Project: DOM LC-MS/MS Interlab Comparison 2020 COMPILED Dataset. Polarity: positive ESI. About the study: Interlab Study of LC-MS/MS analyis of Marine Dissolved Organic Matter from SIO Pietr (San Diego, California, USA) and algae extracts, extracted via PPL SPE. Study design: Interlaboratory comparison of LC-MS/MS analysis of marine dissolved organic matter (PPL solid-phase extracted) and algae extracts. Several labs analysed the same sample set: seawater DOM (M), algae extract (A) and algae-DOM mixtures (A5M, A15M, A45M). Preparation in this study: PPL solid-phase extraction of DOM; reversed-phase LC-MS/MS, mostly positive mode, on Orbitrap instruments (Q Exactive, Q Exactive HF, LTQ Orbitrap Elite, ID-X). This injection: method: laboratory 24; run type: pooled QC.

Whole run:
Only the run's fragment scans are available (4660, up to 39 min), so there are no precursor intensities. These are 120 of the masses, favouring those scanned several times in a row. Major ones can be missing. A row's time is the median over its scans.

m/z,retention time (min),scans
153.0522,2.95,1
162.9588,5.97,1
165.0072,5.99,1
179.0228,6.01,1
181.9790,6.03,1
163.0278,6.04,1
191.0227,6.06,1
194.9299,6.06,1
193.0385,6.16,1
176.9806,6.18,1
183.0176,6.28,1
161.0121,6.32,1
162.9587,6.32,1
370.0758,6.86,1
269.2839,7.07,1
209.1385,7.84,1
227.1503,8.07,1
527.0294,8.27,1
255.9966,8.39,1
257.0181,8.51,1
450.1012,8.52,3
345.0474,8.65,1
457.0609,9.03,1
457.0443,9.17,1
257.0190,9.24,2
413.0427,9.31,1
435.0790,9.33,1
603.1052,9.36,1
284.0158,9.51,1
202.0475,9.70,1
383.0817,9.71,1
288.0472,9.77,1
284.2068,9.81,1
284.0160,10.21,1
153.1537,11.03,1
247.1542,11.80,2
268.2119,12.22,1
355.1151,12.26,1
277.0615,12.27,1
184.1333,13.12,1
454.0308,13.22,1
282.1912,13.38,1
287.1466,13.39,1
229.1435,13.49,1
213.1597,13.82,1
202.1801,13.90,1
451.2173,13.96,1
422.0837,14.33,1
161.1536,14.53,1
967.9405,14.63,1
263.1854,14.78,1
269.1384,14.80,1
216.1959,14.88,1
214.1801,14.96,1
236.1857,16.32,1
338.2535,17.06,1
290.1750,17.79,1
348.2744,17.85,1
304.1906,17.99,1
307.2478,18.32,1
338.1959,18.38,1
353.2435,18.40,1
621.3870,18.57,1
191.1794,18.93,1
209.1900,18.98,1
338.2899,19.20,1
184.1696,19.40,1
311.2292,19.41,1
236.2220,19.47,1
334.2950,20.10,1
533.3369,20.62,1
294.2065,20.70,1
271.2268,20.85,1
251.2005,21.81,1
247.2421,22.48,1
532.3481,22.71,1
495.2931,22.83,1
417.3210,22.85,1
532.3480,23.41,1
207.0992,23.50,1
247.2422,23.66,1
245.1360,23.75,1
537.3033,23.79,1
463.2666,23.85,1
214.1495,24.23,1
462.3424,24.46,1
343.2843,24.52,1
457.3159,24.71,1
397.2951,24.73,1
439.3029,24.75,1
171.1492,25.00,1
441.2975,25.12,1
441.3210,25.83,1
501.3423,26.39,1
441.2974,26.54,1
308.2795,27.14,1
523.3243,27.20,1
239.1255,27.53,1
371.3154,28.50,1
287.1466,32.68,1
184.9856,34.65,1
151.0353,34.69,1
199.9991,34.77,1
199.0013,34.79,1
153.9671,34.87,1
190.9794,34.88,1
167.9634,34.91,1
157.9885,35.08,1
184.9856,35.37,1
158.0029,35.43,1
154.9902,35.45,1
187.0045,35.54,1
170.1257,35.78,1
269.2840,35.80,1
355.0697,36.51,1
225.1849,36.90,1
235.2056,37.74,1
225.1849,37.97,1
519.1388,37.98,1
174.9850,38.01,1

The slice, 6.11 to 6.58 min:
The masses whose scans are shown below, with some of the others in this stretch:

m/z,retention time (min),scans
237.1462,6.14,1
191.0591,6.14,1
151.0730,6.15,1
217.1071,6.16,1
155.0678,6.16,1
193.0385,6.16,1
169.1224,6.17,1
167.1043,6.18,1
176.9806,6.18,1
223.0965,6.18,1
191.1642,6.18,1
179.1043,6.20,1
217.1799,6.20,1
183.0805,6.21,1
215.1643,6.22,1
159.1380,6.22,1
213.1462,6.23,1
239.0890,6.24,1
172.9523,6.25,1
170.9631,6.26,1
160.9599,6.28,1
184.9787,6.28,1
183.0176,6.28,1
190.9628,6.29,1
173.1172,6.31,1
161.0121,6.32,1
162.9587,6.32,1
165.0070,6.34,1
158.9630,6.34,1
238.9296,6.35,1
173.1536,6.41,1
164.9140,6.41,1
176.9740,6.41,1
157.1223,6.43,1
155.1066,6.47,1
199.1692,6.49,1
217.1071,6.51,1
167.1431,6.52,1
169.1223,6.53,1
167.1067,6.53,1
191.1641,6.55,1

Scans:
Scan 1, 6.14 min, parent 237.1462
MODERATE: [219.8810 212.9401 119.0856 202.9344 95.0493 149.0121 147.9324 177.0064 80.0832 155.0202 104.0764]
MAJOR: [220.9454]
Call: The ion is C12H22NaO3+. This ion alone may not settle the call. Some main peaks are unassigned, so the spectrum may be mixed.

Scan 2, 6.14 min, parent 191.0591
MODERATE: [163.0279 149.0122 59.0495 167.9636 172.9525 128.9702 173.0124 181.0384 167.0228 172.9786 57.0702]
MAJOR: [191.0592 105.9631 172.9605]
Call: Likely metal adduct ion.

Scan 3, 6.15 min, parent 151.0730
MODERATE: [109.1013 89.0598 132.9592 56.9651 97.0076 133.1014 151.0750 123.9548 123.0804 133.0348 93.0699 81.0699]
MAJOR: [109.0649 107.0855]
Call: Small ions: 109.0649 C7H9O+, 89.0598 C4H9O2+, 81.0699 C6H9+. Commonly read as 89.0598 (polyethylene glycol unit), though other structures fit. Formula: undetermined. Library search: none.

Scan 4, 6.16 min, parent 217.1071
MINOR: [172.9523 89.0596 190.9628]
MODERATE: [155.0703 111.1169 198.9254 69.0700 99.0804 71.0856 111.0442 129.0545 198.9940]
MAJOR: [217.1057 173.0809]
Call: Formula candidates: C10H17O5+ 0.89. If right, neutral C10H16O5, [M+H]+. Assuming C10H17O5+: fragments: 173.0809 C8H13O4+, 155.0703 C8H11O3+, 129.0545 C6H9O3+, 111.1169 C8H15+, 111.0442 C6H7O2+, 99.0804 C6H11O+, 89.0596 C4H9O2+, 71.0856 C5H11+, 69.0700 C5H9+. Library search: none.

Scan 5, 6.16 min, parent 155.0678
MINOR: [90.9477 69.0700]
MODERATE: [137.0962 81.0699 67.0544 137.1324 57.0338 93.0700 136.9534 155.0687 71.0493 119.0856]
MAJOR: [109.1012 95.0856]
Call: Ion formula probably C6H12NaO3+. Some main peaks are unassigned, so the spectrum may be mixed.

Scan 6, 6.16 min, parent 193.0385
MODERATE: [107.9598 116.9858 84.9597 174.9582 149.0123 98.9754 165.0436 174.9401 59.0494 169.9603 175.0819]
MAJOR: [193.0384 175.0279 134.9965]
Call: Probably not a sample metabolite as such: calcium adduct ion, CaC5H13O5+.

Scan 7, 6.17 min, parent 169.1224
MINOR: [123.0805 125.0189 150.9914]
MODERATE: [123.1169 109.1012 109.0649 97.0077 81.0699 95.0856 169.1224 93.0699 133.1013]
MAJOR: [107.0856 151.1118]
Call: C10H17O2+; most likely C10H16O2 as [M+H]+. No structure assigned.
Peaks: 169.1224 C10H17O2+ (precursor); 151.1118 C10H15O+ loss of H2O; 133.1013 C10H13+ loss of 2 H2O; 123.1169 C9H15+ loss of CH2O2; 123.0805 C8H11O+ loss of C2H6O; 109.1012 C8H13+ loss of C2H4O2; 109.0649 C7H9O+ loss of C3H8O; 107.0856 C8H11+ loss of C2H6O2; 95.0856 C7H11+ loss of C3H6O2; 93.0699 C7H9+ loss of C3H8O2; 81.0699 C6H9+ loss of C4H8O2

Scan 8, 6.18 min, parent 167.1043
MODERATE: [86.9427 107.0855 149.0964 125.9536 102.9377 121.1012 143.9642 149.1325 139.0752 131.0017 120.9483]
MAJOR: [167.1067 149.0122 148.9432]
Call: The ion is C10H15O2+.

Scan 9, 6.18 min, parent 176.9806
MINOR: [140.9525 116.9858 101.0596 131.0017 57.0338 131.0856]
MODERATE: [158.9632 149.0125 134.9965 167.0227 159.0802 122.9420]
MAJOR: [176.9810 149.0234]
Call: Formula: undetermined. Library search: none.

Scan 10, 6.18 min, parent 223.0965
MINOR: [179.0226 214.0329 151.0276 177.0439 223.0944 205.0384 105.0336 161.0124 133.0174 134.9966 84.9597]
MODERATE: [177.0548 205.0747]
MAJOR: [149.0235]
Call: Tentatively Diethyl phthalate, CCOC(=O)c1ccccc1C(=O)OCC (C12H14O4, [M+H]+). Likely class: Benzene and substituted derivatives.
Ranked candidates for C12H14O4 [M+H]+: 0.58 Diethyl phthalate, CCOC(=O)c1ccccc1C(=O)OCC; 0.05 Monobutyl phthalate, CCCCOC(=O)c1ccccc1C(=O)O; 0.37 something else
Peaks: 223.0944 C12H15O4+ (precursor); 177.0548 C10H9O3+ loss of C2H6O; 149.0235 C8H5O3+ loss of C4H10O; 105.0336 C7H5O+

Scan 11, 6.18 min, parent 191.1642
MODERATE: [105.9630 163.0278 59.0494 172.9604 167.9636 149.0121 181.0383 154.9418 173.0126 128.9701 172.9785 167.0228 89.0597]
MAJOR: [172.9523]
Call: Ion formula probably C10H23O3+. This scan alone may not settle the call. Some main peaks are unassigned, so the spectrum may be mixed.

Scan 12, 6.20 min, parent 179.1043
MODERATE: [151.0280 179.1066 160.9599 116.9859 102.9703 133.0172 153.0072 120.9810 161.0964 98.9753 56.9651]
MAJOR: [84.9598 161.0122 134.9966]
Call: The ion is C9H16NaO2+. This ion alone may not settle the call. Some main peaks are unassigned, so the spectrum may be mixed.

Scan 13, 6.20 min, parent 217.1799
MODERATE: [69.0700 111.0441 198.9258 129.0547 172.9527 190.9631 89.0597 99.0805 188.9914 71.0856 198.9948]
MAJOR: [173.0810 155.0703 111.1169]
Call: C12H25O3+; most likely C12H24O3 as [M+H]+. No structure assigned.

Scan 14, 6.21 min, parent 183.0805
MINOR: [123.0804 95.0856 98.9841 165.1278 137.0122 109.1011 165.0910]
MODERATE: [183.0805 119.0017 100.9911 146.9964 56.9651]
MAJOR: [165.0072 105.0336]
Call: The ion is C13H11O+.

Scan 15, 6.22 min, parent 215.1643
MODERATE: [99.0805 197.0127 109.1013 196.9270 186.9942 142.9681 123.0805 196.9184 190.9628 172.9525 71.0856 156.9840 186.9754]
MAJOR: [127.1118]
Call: Ion formula probably C12H23O3+.

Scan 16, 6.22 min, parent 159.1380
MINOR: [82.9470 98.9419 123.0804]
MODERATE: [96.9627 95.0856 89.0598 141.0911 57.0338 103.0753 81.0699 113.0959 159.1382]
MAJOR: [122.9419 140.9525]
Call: C9H19O2+; most likely C9H18O2 as [M+H]+. No structure assigned.

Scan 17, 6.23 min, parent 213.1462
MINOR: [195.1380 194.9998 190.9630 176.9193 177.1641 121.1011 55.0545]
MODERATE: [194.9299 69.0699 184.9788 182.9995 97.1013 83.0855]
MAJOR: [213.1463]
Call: Ion formula probably C10H22NaO3+. This ion alone may not settle the call.

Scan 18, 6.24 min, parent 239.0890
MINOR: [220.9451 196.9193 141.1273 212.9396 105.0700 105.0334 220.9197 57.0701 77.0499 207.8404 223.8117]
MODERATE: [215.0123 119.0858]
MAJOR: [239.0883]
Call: Ion formula probably C10H16NaO5+. This ion alone may not settle the call.

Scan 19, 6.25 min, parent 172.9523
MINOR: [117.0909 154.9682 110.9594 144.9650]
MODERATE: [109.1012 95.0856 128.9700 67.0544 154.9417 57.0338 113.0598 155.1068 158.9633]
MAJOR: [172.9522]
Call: Losses from the precursor: H2O to 154.9417. Formula: undetermined. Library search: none.

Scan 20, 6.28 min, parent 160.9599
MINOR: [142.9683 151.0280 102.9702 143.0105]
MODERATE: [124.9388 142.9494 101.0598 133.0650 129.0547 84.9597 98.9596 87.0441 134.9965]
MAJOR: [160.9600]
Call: Losses from the precursor: H2O to 142.9494, 2 H2O to 124.9388. Formula: undetermined. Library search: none.

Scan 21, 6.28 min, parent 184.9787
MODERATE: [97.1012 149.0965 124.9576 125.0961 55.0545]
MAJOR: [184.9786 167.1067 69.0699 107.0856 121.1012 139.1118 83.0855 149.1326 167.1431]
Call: Losses from the precursor: C2H4O2 to 124.9576. Formula: undetermined. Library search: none.

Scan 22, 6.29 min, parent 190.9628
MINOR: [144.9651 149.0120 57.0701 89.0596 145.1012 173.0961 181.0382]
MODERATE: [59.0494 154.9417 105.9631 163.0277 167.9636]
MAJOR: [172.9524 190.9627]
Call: Losses from the precursor: H2O to 172.9524, 2 H2O to 154.9417. Formula: undetermined. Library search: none.

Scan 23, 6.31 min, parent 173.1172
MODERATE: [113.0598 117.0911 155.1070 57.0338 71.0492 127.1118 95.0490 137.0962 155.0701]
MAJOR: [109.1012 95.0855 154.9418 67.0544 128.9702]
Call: C9H17O3+; most likely C9H16O3 as [M+H]+. No structure assigned.
Peaks: 155.1070 C9H15O2+ loss of H2O; 137.0962 C9H13O+ loss of 2 H2O; 127.1118 C8H15O+ loss of CH2O2; 117.0911 C6H13O2+ loss of C3H4O; 113.0598 C6H9O2+ loss of C3H8O; 109.1012 C8H13+ loss of CH2O2 + H2O; 95.0855 C7H11+ loss of C2H6O3; 95.0490 C6H7O+; 71.0492 C4H7O+; 67.0544 C5H7+; 57.0338 C3H5O+

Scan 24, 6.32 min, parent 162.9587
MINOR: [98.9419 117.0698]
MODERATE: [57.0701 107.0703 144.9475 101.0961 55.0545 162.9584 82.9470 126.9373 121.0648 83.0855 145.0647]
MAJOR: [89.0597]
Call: Losses from the precursor: H2O to 144.9475, 2 H2O to 126.9373. Formula: undetermined. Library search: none.

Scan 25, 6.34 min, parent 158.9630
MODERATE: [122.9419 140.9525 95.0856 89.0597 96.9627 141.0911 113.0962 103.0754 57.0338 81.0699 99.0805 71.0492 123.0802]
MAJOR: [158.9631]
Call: Losses from the precursor: H2O to 140.9525, 2 H2O to 122.9419. Formula: undetermined. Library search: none.

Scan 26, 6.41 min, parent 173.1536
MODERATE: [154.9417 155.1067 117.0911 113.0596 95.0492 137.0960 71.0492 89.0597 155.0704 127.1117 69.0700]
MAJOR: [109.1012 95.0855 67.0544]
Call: C10H21O2+; most likely C10H20O2 as [M+H]+. No structure assigned.
Peaks: 127.1117 C8H15O+ loss of C2H6O; 117.0911 C6H13O2+ loss of C4H8; 109.1012 C8H13+; 95.0855 C7H11+; 71.0492 C4H7O+; 69.0700 C5H9+; 67.0544 C5H7+

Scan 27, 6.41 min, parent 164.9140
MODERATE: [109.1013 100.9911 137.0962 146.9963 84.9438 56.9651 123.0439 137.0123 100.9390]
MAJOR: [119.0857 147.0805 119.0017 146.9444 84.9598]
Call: Formula: undetermined. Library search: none.

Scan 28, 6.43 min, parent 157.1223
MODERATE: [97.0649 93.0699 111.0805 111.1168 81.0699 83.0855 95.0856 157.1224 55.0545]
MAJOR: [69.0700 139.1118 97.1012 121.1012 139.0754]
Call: C9H17O2+; most likely C9H16O2 as [M+H]+. No structure assigned. Likely class: Lactones.
Ranked candidates for C9H16O2 [M+H]+: 0.03 Hept-trans-2-en-1-yl acetate, CCCCC=CCOC(C)=O; 0.03 hex-2-en-1-yl propanoate, CCCC=CCOC(=O)CC; 0.03 Delta-nonalactone, CCCCC1CCCC(=O)O1; 0.03 Allyl hexanoate, C=CCOC(=O)CCCCC; 0.88 something else
Peaks: 157.1224 C9H17O2+ (precursor); 139.1118 C9H15O+ loss of H2O; 121.1012 C9H13+ loss of 2 H2O; 111.1168 C8H15+ loss of CH2O2; 111.0805 C7H11O+ loss of C2H6O; 97.1012 C7H13+ loss of C2H4O2; 97.0649 C6H9O+ loss of C3H8O; 95.0856 C7H11+ loss of C2H6O2; 93.0699 C7H9+; 83.0855 C6H11+ loss of C3H6O2; 81.0699 C6H9+ loss of C3H8O2; 69.0700 C5H9+ loss of C4H8O2; 55.0545 C4H7+

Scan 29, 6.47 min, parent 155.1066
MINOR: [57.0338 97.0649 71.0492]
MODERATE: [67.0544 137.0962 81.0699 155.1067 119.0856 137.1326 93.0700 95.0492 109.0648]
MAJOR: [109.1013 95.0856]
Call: The ion is C9H15O2+.
Peaks: 155.1067 C9H15O2+ (precursor); 137.0962 C9H13O+ loss of H2O; 119.0856 C9H11+ loss of 2 H2O; 109.1013 C8H13+ loss of CH2O2; 109.0648 C7H9O+ loss of C2H6O; 97.0649 C6H9O+ loss of C3H6O; 95.0856 C7H11+ loss of C2H4O2; 95.0492 C6H7O+ loss of C3H8O; 93.0700 C7H9+ loss of C2H6O2; 81.0699 C6H9+ loss of C3H6O2; 71.0492 C4H7O+ loss of C5H8O; 67.0544 C5H7+ loss of C4H8O2; 57.0338 C3H5O+ loss of C6H10O

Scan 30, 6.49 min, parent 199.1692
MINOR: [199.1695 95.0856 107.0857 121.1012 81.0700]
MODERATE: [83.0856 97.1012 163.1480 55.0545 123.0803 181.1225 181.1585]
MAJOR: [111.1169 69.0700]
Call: C12H23O2+; most likely C12H22O2 as [M+H]+. No structure assigned.
Peaks: 199.1695 C12H23O2+ (precursor); 181.1585 C12H21O+ loss of H2O; 163.1480 C12H19+ loss of 2 H2O; 121.1012 C9H13+; 111.1169 C8H15+ loss of C4H8O2; 107.0857 C8H11+; 97.1012 C7H13+; 95.0856 C7H11+; 83.0856 C6H11+; 81.0700 C6H9+; 69.0700 C5H9+; 55.0545 C4H7+

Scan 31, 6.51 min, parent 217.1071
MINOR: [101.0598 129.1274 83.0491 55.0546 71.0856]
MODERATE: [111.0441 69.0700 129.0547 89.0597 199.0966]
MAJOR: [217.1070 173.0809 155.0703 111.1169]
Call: Ion formula probably C10H17O5+.
Peaks: 217.1070 C10H17O5+ (precursor); 199.0966 C10H15O4+ loss of H2O; 173.0809 C8H13O4+ loss of C2H4O; 155.0703 C8H11O3+ loss of C2H6O2; 129.1274 C8H17O+ loss of C2O4; 129.0547 C6H9O3+ loss of C4H8O2; 111.1169 C8H15+; 111.0441 C6H7O2+; 101.0598 C5H9O2+; 89.0597 C4H9O2+; 83.0491 C5H7O+; 71.0856 C5H11+; 69.0700 C5H9+; 55.0546 C4H7+

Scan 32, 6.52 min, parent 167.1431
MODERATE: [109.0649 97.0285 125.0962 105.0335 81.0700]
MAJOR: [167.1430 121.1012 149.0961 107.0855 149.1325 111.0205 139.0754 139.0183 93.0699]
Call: The ion is C11H19O+.
Peaks: 167.1430 C11H19O+ (precursor); 149.1325 C11H17+ loss of H2O; 125.0962 C8H13O+ loss of C3H6; 121.1012 C9H13+ loss of C2H6O; 109.0649 C7H9O+ loss of C4H10; 107.0855 C8H11+ loss of C3H8O; 93.0699 C7H9+ loss of C4H10O; 81.0700 C6H9+ loss of C5H10O

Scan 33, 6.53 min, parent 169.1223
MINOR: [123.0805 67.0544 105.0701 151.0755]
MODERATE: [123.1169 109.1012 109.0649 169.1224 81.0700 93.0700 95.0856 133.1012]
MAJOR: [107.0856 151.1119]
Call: C10H17O2+; most likely C10H16O2 as [M+H]+. No structure assigned.
Peaks: 169.1224 C10H17O2+ (precursor); 151.1119 C10H15O+ loss of H2O; 133.1012 C10H13+ loss of 2 H2O; 123.1169 C9H15+ loss of CH2O2; 123.0805 C8H11O+ loss of C2H6O; 109.1012 C8H13+ loss of C2H4O2; 109.0649 C7H9O+ loss of C3H8O; 107.0856 C8H11+ loss of C2H6O2; 105.0701 C8H9+; 95.0856 C7H11+ loss of C3H6O2; 93.0700 C7H9+ loss of C3H8O2; 81.0700 C6H9+ loss of C4H8O2; 67.0544 C5H7+

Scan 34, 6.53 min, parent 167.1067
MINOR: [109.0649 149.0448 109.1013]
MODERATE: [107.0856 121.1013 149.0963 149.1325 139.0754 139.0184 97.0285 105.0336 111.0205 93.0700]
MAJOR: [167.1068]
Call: The ion is C10H15O2+. May be an in-source fragment.
Peaks: 167.1068 C10H15O2+ (precursor); 149.0963 C10H13O+ loss of H2O; 139.0754 C8H11O2+ loss of C2H4; 121.1013 C9H13+ loss of CH2O2; 109.1013 C8H13+ loss of C2H2O2; 109.0649 C7H9O+ loss of C3H6O; 107.0856 C8H11+ loss of C2H4O2; 105.0336 C7H5O+; 97.0285 C5H5O2+ loss of C5H10; 93.0700 C7H9+ loss of C3H6O2

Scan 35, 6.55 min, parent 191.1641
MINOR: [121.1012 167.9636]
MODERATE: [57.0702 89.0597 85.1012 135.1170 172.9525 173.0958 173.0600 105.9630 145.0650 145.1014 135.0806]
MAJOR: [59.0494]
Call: C10H23O3+; most likely C10H22O3 as [M+H]+. No structure assigned.
Peaks: 121.1012 C9H13+; 89.0597 C4H9O2+; 85.1012 C6H13+; 59.0494 C3H7O+; 57.0702 C4H9+

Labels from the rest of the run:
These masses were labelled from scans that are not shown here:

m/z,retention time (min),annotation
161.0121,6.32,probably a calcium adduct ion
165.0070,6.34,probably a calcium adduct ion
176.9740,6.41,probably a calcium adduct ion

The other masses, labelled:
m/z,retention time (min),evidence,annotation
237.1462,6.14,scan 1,probably C12H22NaO3+ (the spectrum may be mixed)
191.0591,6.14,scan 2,probably a metal adduct ion
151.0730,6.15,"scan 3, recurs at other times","unlabelled (perhaps background, or a peak's tail)"
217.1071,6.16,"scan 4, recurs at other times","unlabelled (perhaps background, or a peak's tail)"
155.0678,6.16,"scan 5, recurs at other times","tentatively C6H12NaO3+ (the spectrum may be mixed) (perhaps background, or a peak's tail)"
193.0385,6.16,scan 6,probably a calcium adduct ion
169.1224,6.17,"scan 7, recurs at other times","probably C10H16O2 [M+H]+ (perhaps background, or a peak's tail)"
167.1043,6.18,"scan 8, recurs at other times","probably C10H15O2+ (perhaps background, or a peak's tail)"
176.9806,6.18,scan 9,unlabelled
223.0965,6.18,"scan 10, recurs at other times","tentatively Diethyl phthalate, C12H14O4 [M+H]+, usually a lab contaminant (perhaps background, or a peak's tail)"
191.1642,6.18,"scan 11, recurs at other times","tentatively C10H23O3+ (the spectrum may be mixed) (perhaps background, or a peak's tail)"
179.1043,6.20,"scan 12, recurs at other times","probably C9H16NaO2+ (the spectrum may be mixed) (perhaps background, or a peak's tail)"
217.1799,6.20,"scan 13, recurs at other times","probably C12H24O3 [M+H]+ (perhaps background, or a peak's tail)"
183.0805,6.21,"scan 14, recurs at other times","probably C13H11O+ (perhaps background, or a peak's tail)"
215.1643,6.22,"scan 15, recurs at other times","tentatively C12H23O3+ (perhaps background, or a peak's tail)"
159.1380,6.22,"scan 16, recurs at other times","probably C9H18O2 [M+H]+ (perhaps background, or a peak's tail)"
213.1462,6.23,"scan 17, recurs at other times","tentatively C10H22NaO3+ (perhaps background, or a peak's tail)"
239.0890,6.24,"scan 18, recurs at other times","tentatively C10H16NaO5+ (perhaps background, or a peak's tail)"
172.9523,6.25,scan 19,unlabelled
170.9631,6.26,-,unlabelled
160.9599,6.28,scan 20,unlabelled
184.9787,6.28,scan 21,unlabelled
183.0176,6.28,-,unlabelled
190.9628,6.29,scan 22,unlabelled
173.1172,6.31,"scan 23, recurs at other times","probably C9H16O3 [M+H]+ (perhaps background, or a peak's tail)"
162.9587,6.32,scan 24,unlabelled
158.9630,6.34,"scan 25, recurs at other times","unlabelled (perhaps background, or a peak's tail)"
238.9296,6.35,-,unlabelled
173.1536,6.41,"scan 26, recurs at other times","probably C10H20O2 [M+H]+ (perhaps background, or a peak's tail)"
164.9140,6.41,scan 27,unlabelled
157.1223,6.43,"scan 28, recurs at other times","probably C9H16O2 [M+H]+ (perhaps background, or a peak's tail)"
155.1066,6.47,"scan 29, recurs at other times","C9H15O2+ (perhaps background, or a peak's tail)"
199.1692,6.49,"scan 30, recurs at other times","probably C12H22O2 [M+H]+ (perhaps background, or a peak's tail)"
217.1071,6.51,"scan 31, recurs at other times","tentatively C10H17O5+ (perhaps background, or a peak's tail)"
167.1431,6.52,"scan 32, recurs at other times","C11H19O+ (perhaps background, or a peak's tail)"
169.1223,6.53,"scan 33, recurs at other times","probably C10H16O2 [M+H]+ (perhaps background, or a peak's tail)"
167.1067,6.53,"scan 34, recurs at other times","C10H15O2+ (perhaps background, or a peak's tail)"
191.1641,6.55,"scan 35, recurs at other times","probably C10H22O3 [M+H]+ (perhaps background, or a peak's tail)"